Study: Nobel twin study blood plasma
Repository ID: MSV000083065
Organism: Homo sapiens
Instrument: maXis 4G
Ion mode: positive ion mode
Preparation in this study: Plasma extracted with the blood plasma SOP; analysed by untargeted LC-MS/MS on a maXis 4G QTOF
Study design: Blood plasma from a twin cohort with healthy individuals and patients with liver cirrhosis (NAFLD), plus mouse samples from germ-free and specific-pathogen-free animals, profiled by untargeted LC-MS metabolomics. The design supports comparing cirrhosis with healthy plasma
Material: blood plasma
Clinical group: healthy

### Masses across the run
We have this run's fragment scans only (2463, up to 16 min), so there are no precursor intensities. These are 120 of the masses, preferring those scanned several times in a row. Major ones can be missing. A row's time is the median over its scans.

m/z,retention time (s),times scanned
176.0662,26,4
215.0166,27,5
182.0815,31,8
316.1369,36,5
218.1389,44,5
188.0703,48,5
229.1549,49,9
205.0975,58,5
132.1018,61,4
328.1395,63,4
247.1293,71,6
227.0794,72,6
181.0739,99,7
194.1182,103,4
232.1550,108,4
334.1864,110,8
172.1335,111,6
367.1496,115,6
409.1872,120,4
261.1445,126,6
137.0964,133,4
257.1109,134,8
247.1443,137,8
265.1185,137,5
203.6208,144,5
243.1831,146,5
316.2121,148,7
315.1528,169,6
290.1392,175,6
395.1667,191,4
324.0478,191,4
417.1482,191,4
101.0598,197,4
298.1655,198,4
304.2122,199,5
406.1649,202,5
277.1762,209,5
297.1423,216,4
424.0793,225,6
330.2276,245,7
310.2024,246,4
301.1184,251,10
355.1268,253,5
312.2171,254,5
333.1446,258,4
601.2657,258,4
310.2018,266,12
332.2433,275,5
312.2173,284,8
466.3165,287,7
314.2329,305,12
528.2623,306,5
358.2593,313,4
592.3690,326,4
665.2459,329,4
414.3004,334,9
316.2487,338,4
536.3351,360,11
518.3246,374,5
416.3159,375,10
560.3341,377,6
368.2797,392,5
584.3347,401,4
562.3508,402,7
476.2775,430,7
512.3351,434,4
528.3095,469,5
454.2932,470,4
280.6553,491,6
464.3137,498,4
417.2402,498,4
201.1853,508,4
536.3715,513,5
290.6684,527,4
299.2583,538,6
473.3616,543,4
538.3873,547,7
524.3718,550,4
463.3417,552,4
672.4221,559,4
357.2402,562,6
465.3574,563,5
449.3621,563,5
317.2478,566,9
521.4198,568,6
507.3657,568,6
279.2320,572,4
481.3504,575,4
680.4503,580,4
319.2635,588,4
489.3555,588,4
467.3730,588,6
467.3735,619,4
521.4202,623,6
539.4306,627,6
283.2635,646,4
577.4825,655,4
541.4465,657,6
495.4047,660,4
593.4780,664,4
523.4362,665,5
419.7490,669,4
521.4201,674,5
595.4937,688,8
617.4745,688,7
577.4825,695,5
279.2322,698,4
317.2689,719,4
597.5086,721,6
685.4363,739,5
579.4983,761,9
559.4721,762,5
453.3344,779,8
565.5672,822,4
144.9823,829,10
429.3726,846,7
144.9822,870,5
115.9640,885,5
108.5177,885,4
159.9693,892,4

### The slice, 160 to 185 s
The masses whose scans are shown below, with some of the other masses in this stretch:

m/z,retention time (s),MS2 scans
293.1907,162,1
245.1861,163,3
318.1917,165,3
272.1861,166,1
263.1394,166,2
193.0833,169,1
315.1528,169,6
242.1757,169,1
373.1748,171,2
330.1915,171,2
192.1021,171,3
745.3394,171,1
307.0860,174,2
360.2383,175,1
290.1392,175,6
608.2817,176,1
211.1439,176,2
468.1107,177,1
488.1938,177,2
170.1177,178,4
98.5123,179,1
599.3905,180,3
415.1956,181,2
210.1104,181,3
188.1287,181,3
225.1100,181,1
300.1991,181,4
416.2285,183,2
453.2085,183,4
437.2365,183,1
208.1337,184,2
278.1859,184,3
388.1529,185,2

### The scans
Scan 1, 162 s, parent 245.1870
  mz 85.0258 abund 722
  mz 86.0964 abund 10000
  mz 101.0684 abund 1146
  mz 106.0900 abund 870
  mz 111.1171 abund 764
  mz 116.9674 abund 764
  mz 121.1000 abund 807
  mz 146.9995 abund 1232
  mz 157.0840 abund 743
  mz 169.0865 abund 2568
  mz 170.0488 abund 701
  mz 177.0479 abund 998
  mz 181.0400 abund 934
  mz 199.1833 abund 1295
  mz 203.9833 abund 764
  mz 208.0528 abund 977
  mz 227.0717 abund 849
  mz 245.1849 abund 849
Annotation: C12H25N2O3+; most likely C12H24N2O3 as [M+H]+. No structure assigned. Estimated probability 0.85. Likely class: Carboxylic acids and derivatives. A better scan would help confirm this.
Chance of each structure for C12H24N2O3 [M+H]+: Leucylleucine, CC(C)CC(N)C(=O)NC(CC(C)C)C(=O)O, p=0.24 | H-Leu-Ile-OH, CCC(C)C(NC(=O)C(N)CC(C)C)C(=O)O, p=0.07 | none of these, p=0.69
Peak assignments: 86.0964 C5H12N+ | 111.1171 C8H15+ | 245.1849 precursor

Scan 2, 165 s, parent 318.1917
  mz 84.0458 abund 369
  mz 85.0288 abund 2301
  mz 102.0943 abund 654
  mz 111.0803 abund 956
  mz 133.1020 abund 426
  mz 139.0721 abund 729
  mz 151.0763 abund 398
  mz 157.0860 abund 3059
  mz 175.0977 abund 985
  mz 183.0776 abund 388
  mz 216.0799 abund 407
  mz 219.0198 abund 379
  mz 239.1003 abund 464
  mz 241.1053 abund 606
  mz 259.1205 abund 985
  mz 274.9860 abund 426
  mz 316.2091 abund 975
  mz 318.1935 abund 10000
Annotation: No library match. Formula: undetermined. Low-mass fragments fit 157.0860 C8H13O3+, 111.0803 C7H11O+, 85.0288 C4H5O2+.

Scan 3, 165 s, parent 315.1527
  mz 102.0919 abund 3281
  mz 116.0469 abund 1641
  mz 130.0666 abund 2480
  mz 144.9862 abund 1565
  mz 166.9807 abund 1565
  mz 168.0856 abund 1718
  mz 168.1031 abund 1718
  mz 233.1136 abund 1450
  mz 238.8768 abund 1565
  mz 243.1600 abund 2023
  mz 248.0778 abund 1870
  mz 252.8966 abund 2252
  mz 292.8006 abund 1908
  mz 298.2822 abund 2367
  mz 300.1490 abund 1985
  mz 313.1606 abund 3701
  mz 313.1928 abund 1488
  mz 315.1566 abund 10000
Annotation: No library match. Formula: undetermined. Low-mass fragments fit 102.0919 C5H12NO+.

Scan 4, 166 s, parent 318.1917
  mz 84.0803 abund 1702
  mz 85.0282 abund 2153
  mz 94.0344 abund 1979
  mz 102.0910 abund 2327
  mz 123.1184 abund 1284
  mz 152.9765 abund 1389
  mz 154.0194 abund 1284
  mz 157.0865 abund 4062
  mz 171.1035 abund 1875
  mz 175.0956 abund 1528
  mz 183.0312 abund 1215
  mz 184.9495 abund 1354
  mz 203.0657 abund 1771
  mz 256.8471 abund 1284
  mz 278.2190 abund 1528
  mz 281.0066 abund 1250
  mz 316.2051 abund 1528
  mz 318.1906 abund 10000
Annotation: Best ion formula, uncertain: C15H28NO6+. A better scan would help confirm this.

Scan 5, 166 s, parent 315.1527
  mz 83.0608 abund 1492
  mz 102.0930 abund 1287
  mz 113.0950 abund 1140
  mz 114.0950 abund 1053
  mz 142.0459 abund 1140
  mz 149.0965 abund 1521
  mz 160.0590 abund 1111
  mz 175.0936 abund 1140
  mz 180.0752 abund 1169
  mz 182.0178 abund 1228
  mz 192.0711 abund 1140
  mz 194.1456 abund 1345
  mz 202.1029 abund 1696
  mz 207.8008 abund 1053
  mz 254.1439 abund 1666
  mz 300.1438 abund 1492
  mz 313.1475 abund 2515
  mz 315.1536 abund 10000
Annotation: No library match. Formula: undetermined. Low-mass fragments fit 149.0965 C10H13O+, 83.0608 C4H7N2+.

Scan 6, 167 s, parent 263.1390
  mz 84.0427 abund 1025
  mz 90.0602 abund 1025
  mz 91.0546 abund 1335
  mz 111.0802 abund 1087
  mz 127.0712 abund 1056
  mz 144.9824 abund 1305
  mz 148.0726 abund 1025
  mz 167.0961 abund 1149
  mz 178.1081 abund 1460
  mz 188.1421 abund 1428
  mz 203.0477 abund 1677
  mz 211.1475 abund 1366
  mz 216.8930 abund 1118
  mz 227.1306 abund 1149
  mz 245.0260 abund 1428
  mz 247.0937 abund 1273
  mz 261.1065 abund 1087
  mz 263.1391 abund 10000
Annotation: Best ion formula, uncertain: C14H19N2O3+. A better scan would help confirm this. Much of the strong signal is not assigned to this ion.

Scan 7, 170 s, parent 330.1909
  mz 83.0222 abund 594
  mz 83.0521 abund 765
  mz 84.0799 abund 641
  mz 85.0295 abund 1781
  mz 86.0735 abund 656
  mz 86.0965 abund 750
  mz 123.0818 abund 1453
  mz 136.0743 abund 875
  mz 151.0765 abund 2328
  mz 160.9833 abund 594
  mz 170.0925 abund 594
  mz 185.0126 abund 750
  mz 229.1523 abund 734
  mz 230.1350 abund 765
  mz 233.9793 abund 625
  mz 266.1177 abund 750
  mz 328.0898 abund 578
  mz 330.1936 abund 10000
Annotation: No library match. Formula: undetermined. Low-mass fragments fit 170.0925 C7H12N3O2+, 86.0965 C5H12N+. Often a marker: 86.0965 (leucine or isoleucine immonium); isomers are possible.

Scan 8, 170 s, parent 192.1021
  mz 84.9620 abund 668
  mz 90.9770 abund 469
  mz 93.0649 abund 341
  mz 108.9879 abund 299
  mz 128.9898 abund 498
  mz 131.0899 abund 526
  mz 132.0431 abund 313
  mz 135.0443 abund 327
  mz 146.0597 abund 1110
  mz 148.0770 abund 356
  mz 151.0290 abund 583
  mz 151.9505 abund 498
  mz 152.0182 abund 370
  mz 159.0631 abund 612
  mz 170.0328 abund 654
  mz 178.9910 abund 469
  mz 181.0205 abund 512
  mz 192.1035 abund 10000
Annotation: Best ion formula, uncertain: C11H14NO2+.

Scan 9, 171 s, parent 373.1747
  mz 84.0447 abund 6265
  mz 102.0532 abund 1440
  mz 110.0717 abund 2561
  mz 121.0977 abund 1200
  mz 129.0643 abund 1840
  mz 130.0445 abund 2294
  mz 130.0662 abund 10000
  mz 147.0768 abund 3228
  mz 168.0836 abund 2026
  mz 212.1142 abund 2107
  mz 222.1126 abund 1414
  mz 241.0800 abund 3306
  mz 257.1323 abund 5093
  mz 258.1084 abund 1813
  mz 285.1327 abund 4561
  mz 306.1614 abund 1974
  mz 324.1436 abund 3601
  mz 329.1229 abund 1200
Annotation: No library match. Formula: undetermined. Low-mass fragments fit 147.0768 C5H11N2O3+, 121.0977 C4H13N2O2+, 110.0717 C5H8N3+, 84.0447 C4H6NO+. Often a marker: 110.0717 (histidine immonium), 84.0447 (glutamate or glutamine fragment); isomers are possible.

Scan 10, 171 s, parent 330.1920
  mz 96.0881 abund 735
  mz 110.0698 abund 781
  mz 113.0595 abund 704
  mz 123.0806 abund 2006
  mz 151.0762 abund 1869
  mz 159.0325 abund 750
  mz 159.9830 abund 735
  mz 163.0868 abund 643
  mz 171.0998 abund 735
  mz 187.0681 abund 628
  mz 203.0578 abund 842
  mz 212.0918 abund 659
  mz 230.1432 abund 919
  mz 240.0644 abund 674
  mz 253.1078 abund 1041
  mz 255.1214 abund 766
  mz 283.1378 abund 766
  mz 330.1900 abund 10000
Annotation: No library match. Tentative formulas, best first: C16H28NO6+, score 0.10. Low-mass fragments fit 151.0762 C9H11O2+, 123.0806 C8H11O+, 113.0595 C6H9O2+.

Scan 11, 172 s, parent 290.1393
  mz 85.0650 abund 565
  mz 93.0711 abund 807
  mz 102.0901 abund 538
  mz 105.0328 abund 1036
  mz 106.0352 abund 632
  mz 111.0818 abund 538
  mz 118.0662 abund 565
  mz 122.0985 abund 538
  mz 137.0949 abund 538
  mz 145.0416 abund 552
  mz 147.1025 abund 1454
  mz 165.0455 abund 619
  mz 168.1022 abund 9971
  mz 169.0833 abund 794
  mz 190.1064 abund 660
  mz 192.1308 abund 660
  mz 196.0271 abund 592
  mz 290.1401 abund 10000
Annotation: [M+H]+ of C16H19NO4; best candidate, uncertain: Benzoylecgonine, CN1C2CCC1C(C(=O)O)C(OC(=O)c1ccccc1)C2. Estimated probability 0.58. Likely class: Benzene and substituted derivatives.
Chance of each structure for C16H19NO4 [M+H]+: Benzoylecgonine, CN1C2CCC1C(C(=O)O)C(OC(=O)c1ccccc1)C2, p=0.58 | Norcocaine, COC(=O)C1C2CCC(CC1OC(=O)c1ccccc1)N2, p=0.11 | none of these, p=0.31
Peak assignments: 85.0650 C5H9O+ | 105.0328 C7H5O+ | 118.0662 C8H8N+ | 147.1025 C7H15O3+ | 168.1022 C9H14NO2+ | 290.1401 precursor

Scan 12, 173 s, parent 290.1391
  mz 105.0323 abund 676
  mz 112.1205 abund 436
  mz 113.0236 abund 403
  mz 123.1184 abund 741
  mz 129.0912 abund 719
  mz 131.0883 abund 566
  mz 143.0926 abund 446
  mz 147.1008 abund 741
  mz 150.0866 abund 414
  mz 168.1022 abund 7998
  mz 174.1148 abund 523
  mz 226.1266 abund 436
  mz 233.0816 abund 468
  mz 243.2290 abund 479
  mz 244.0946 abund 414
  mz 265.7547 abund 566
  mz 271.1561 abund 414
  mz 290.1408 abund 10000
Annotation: [M+H]+ of C16H19NO4; best candidate, uncertain: Benzoylecgonine, CN1C2CCC1C(C(=O)O)C(OC(=O)c1ccccc1)C2. Estimated probability 0.58. Likely class: Benzene and substituted derivatives.
Chance of each structure for C16H19NO4 [M+H]+: Benzoylecgonine, CN1C2CCC1C(C(=O)O)C(OC(=O)c1ccccc1)C2, p=0.58 | Norcocaine, COC(=O)C1C2CCC(CC1OC(=O)c1ccccc1)N2, p=0.24 | none of these, p=0.18
Peak assignments: 113.0236 C5H5O3+ | 129.0912 C7H13O2+ | 168.1022 C9H14NO2+ | 233.0816 C13H13O4+ (C3H7N lost) | 290.1408 precursor

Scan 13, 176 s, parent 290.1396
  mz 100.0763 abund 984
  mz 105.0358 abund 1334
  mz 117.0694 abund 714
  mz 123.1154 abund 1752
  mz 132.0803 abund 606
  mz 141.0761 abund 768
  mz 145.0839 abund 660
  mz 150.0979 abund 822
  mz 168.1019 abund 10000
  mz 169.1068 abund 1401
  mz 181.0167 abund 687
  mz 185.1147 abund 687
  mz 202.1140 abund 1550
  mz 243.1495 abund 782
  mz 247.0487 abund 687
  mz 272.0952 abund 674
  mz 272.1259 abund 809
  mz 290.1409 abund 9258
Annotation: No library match. Tentative formulas, best first: C16H20NO4+, score 0.17. Low-mass fragments fit 117.0694 C9H9+, 100.0763 C5H10NO+.

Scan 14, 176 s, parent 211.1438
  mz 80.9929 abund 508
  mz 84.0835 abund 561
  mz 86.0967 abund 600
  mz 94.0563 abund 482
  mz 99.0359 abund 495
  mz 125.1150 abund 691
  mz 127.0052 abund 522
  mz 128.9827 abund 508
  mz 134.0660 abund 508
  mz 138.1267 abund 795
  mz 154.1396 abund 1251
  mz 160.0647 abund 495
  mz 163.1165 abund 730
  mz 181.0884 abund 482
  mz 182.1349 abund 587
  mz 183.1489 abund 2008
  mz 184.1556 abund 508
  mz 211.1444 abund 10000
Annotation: Best ion formula, uncertain: C11H19N2O2+.

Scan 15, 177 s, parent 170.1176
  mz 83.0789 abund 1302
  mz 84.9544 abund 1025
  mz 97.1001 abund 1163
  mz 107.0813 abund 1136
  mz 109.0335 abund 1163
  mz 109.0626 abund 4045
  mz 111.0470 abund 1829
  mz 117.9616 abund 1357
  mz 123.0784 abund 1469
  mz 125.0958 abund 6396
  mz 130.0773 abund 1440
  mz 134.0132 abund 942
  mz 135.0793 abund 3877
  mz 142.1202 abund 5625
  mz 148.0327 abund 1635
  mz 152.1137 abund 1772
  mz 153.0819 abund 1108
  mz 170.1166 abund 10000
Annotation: The ion is C9H16NO2+.

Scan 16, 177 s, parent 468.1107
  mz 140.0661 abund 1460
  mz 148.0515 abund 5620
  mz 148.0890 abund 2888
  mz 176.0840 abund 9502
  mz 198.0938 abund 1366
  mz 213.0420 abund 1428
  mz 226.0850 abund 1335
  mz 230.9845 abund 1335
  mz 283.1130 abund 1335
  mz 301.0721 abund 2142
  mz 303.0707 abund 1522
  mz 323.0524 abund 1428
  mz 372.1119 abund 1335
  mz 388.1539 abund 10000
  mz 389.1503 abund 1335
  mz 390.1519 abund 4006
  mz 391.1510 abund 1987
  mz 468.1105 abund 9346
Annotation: C19H23ClN5O5S+; most likely C19H22ClN5O5S as [M+H]+. No structure assigned. Estimated probability 0.89. Likely class: Diazinanes.
Chance of each structure for C19H22ClN5O5S [M+H]+: O=c1n(CCCN2CCN(c3ccc(Cl)c(OS(=O)(=O)O)c3)CC2)nc2ccccn12 (in silico), p=0.11 | O=c1n(CCCN2CCN(c3ccc(OS(=O)(=O)O)c(Cl)c3)CC2)nc2ccccn12 (in silico), p=0.10 | none of these, p=0.79
Peak assignments: 148.0515 C7H6N3O+ | 148.0890 C7H15ClN+ | 176.0840 C8H15ClNO+ | 198.0938 C8H14N4S+• | 213.0420 C9H10ClN2O2+ | 301.0721 C17H9N4O2+ | 303.0707 C17H11N4S+ | 388.1539 C19H23ClN5O2+ (SO3 lost) | 468.1105 precursor

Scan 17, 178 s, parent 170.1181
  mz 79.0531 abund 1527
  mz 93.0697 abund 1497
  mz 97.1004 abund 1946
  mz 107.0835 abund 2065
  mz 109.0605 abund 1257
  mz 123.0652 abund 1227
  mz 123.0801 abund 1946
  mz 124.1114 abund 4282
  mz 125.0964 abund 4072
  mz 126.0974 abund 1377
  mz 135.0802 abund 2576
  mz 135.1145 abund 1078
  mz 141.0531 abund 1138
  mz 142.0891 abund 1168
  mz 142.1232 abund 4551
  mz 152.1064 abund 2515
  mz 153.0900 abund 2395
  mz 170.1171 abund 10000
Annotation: Best ion formula, uncertain: C9H16NO2+. Estimated probability 0.83.
Peak assignments: 93.0697 C7H9+ (C2H7NO2 lost) | 97.1004 C7H13+ (C2H3NO2 lost) | 123.0801 C8H11O+ (CH5NO lost) | 124.1114 C8H14N+ (CH2O2 lost) | 125.0964 C8H13O+ (CH3NO lost) | 135.0802 C9H11O+ (H2O + NH3 lost) | 142.1232 C8H16NO+ (CO lost) | 152.1064 C9H14NO+ (H2O lost) | 170.1171 precursor

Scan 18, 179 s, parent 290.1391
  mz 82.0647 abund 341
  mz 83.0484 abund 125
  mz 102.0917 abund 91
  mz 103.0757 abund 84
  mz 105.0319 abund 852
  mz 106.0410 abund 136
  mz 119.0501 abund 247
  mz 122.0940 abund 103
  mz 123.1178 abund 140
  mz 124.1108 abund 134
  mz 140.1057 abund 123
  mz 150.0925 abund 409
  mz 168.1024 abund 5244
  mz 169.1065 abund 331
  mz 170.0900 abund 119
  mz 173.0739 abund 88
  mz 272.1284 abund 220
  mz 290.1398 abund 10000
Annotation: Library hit: Benzoylecgonine; C16H19NO4; [M+H]+; CN1C2CCC1C(C(=O)O)C(OC(=O)c1ccccc1)C2. Isomers are not excluded. Compound class: Benzene and substituted derivatives.
Peak assignments: 82.0647 C5H8N+ | 119.0501 C8H7O+ | 150.0925 C9H12NO+ | 168.1024 C9H14NO2+ (*C1CC2CCC(C1C(=O)O)N2C) | 272.1284 C16H18NO3+ (H2O lost) | 290.1398 precursor

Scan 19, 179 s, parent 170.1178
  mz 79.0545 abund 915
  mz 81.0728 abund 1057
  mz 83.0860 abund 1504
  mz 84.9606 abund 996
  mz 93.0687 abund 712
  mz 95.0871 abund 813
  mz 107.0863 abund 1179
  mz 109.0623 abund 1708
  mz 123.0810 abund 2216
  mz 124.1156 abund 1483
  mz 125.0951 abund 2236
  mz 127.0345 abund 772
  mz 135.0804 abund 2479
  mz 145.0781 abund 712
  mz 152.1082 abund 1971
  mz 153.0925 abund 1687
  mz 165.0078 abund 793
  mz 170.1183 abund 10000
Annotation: The ion is C9H16NO2+.

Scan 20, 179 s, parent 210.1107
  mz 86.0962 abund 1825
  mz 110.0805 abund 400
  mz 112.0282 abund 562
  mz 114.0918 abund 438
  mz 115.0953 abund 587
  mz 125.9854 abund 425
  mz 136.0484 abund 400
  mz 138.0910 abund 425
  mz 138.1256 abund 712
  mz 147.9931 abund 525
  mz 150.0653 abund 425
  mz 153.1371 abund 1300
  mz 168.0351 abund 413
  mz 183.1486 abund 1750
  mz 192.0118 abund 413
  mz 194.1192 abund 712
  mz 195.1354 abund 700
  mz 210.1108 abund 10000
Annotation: Best ion formula, uncertain: C9H17NNaO3+. Another ion of the same compound would help confirm this.

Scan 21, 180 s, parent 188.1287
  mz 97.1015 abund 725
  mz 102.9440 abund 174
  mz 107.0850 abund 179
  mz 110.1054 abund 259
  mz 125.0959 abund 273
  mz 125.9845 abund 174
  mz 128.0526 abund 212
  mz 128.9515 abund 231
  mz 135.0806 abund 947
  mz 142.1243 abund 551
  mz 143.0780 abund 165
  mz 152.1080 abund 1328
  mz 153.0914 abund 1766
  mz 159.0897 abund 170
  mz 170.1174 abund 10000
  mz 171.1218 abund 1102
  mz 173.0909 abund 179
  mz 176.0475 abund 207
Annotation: C9H18NO3+; most likely C9H17NO3 as [M+H]+. No structure assigned. Estimated probability 0.95. Likely class: Fatty Acyls.
Chance of each structure for C9H17NO3 [M+H]+: 9-amino-9-oxononanoic acid, NC(=O)CCCCCCCC(=O)O, p=0.16 | 3-(2-amino-2-oxoethyl)-5-methylhexanoic acid, CC(C)CC(CC(N)=O)CC(=O)O, p=0.05 | none of these, p=0.79
Peak assignments: 97.1015 C7H13+ (C2H5NO3 lost) | 135.0806 C9H11O+ (2 H2O + NH3 lost) | 152.1080 C9H14NO+ (2 H2O lost) | 153.0914 C9H13O2+ (H2O + NH3 lost) | 170.1174 C9H16NO2+ (H2O lost)

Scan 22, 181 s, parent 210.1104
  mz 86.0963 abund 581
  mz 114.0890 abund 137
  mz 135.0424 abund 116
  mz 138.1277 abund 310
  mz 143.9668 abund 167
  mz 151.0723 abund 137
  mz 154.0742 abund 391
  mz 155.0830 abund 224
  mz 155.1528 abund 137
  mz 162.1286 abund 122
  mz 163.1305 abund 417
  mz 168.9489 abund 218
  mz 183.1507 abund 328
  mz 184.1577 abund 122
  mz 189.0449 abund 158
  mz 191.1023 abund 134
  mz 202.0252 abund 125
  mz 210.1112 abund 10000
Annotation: Appears at about the same time as scan 21, and the two masses fit one molecule, C9H17NO3, as [M+H]+ there and [M+Na]+ here. That would make the ion C9H17NNaO3+.

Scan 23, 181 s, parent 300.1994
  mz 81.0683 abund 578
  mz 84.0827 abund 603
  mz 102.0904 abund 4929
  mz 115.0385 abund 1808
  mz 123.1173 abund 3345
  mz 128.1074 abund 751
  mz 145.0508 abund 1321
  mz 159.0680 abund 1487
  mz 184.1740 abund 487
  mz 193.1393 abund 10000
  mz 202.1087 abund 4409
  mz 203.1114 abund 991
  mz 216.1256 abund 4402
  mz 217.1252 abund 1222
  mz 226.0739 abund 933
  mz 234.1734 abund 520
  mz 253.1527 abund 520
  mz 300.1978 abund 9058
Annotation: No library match. Formula: undetermined. Low-mass fragments fit 128.1074 C7H14NO+, 123.1173 C9H15+.

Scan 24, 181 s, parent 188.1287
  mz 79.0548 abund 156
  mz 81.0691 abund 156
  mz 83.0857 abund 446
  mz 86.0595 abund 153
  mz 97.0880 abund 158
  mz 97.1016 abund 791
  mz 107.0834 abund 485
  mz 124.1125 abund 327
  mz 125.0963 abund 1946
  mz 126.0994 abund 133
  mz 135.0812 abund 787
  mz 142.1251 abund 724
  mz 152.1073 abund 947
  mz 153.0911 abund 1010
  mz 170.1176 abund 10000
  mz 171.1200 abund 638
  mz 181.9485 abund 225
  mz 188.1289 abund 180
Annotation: C9H18NO3+; most likely C9H17NO3 as [M+H]+. No structure assigned. Estimated probability 0.97. Likely class: Fatty Acyls.
Chance of each structure for C9H17NO3 [M+H]+: 9-amino-9-oxononanoic acid, NC(=O)CCCCCCCC(=O)O, p=0.32 | 8-amino-7-oxononanoic acid, CC(N)C(=O)CCCCCC(=O)O, p=0.07 | 8-amino-2-methyl-8-oxooctanoic acid, CC(CCCCCC(N)=O)C(=O)O, p=0.05 | none of these, p=0.56
Peak assignments: 83.0857 C6H11+ | 97.1016 C7H13+ (C2H5NO3 lost) | 125.0963 C8H13O+ (CH5NO2 lost) | 135.0812 C9H11O+ (2 H2O + NH3 lost) | 152.1073 C9H14NO+ (2 H2O lost) | 153.0911 C9H13O2+ (H2O + NH3 lost) | 170.1176 C9H16NO2+ (H2O lost) | 188.1289 precursor

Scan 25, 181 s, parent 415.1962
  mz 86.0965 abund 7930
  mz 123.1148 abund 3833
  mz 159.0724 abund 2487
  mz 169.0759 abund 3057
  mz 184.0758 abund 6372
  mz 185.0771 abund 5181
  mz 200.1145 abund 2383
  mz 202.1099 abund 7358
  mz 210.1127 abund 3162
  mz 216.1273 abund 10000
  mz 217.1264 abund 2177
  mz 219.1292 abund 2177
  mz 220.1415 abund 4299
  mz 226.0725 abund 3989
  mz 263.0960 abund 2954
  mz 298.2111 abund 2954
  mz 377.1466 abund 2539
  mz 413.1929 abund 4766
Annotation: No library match. Formula: undetermined. Low-mass fragments fit 86.0965 C5H12N+.

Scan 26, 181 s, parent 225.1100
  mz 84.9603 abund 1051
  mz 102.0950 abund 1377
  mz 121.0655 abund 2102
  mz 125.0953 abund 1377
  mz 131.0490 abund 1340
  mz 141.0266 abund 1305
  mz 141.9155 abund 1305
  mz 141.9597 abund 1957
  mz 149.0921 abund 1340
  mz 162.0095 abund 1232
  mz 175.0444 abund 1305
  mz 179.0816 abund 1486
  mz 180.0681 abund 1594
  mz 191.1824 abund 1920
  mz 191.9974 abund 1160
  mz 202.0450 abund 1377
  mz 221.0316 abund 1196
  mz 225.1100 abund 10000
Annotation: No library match. Formula: undetermined. Low-mass fragments fit 149.0921 C5H13N2O3+.

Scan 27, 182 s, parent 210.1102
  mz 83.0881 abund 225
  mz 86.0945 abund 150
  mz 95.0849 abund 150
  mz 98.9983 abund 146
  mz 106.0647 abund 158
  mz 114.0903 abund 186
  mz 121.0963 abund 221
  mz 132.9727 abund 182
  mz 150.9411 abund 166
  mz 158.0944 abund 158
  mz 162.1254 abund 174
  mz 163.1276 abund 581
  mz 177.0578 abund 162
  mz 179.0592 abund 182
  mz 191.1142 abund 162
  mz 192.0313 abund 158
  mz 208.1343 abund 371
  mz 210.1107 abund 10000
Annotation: Appears at about the same time as scan 21, and the two masses fit one molecule, C9H17NO3, as [M+H]+ there and [M+Na]+ here. The ion is then C9H17NNaO3+.

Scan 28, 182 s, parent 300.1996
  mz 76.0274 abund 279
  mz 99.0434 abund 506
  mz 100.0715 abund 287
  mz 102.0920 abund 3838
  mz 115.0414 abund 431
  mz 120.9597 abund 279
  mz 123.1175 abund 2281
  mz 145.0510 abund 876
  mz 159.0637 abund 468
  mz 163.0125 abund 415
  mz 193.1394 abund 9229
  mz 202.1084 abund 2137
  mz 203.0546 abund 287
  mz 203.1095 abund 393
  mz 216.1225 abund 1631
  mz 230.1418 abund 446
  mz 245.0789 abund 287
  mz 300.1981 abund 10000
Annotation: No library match. Formula: undetermined. Low-mass fragments fit 123.1175 C9H15+, 102.0920 C5H12NO+.

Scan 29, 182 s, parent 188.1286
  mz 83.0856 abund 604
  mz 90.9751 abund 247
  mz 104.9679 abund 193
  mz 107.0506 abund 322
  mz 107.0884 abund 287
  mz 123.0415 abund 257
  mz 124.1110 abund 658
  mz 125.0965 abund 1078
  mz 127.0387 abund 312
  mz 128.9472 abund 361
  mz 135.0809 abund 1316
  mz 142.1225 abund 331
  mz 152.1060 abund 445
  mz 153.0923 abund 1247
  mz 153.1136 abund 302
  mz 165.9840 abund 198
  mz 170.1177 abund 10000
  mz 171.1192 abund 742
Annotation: C9H18NO3+; most likely C9H17NO3 as [M+H]+. No structure assigned. Estimated probability 0.92. Likely class: Fatty Acyls. A better scan would help confirm this.
Chance of each structure for C9H17NO3 [M+H]+: 9-amino-9-oxononanoic acid, NC(=O)CCCCCCCC(=O)O, p=0.28 | 3-(2-amino-2-oxoethyl)-5-methylhexanoic acid, CC(C)CC(CC(N)=O)CC(=O)O, p=0.05 | none of these, p=0.67
Peak assignments: 83.0856 C6H11+ | 125.0965 C8H13O+ (CH5NO2 lost) | 135.0809 C9H11O+ (2 H2O + NH3 lost) | 170.1177 C9H16NO2+ (H2O lost)

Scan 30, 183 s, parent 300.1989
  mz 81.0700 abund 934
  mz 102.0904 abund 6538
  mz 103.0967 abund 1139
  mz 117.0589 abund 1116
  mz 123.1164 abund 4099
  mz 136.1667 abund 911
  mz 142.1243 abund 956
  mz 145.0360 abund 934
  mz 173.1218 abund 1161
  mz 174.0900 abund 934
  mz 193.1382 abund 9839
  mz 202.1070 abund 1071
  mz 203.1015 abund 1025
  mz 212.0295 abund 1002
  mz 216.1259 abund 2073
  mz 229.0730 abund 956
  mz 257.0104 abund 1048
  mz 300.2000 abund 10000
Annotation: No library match. Formula: undetermined. Low-mass fragments fit 123.1164 C9H15+, 81.0700 C6H9+.

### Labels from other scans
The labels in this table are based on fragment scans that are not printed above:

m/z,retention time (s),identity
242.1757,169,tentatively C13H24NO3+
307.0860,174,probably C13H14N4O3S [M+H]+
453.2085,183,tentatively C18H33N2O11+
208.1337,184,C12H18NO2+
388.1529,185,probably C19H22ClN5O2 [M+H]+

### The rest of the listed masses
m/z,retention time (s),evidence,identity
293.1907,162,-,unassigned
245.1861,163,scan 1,probably C12H24N2O3 [M+H]+
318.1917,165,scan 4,tentatively C15H28NO6+
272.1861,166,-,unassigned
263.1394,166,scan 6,tentatively C14H19N2O3+ (the spectrum may be mixed)
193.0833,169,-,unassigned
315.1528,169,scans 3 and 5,unassigned
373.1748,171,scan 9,unassigned
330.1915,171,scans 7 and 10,unassigned
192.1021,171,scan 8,tentatively C11H14NO2+
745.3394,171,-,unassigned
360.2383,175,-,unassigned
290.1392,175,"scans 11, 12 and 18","putatively Benzoylecgonine, C16H19NO4 [M+H]+"
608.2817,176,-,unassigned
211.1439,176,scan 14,tentatively C11H19N2O2+
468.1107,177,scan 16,probably C19H22ClN5O5S [M+H]+
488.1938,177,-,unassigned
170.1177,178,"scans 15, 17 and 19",probably C9H16NO2+
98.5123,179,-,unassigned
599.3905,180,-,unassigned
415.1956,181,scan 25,unassigned
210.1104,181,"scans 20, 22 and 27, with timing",probably [M+Na]+ of the molecule that gives 188.1287 (C9H17NO3)
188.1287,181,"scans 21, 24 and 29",probably C9H17NO3 [M+H]+
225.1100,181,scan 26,unassigned
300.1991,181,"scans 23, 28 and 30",unassigned
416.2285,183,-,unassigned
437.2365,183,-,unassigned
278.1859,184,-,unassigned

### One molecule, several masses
- At 181 s, 2 masses probably come from one molecule, C9H17NO3: 188.1287 [M+H]+ and 210.1104 [M+Na]+.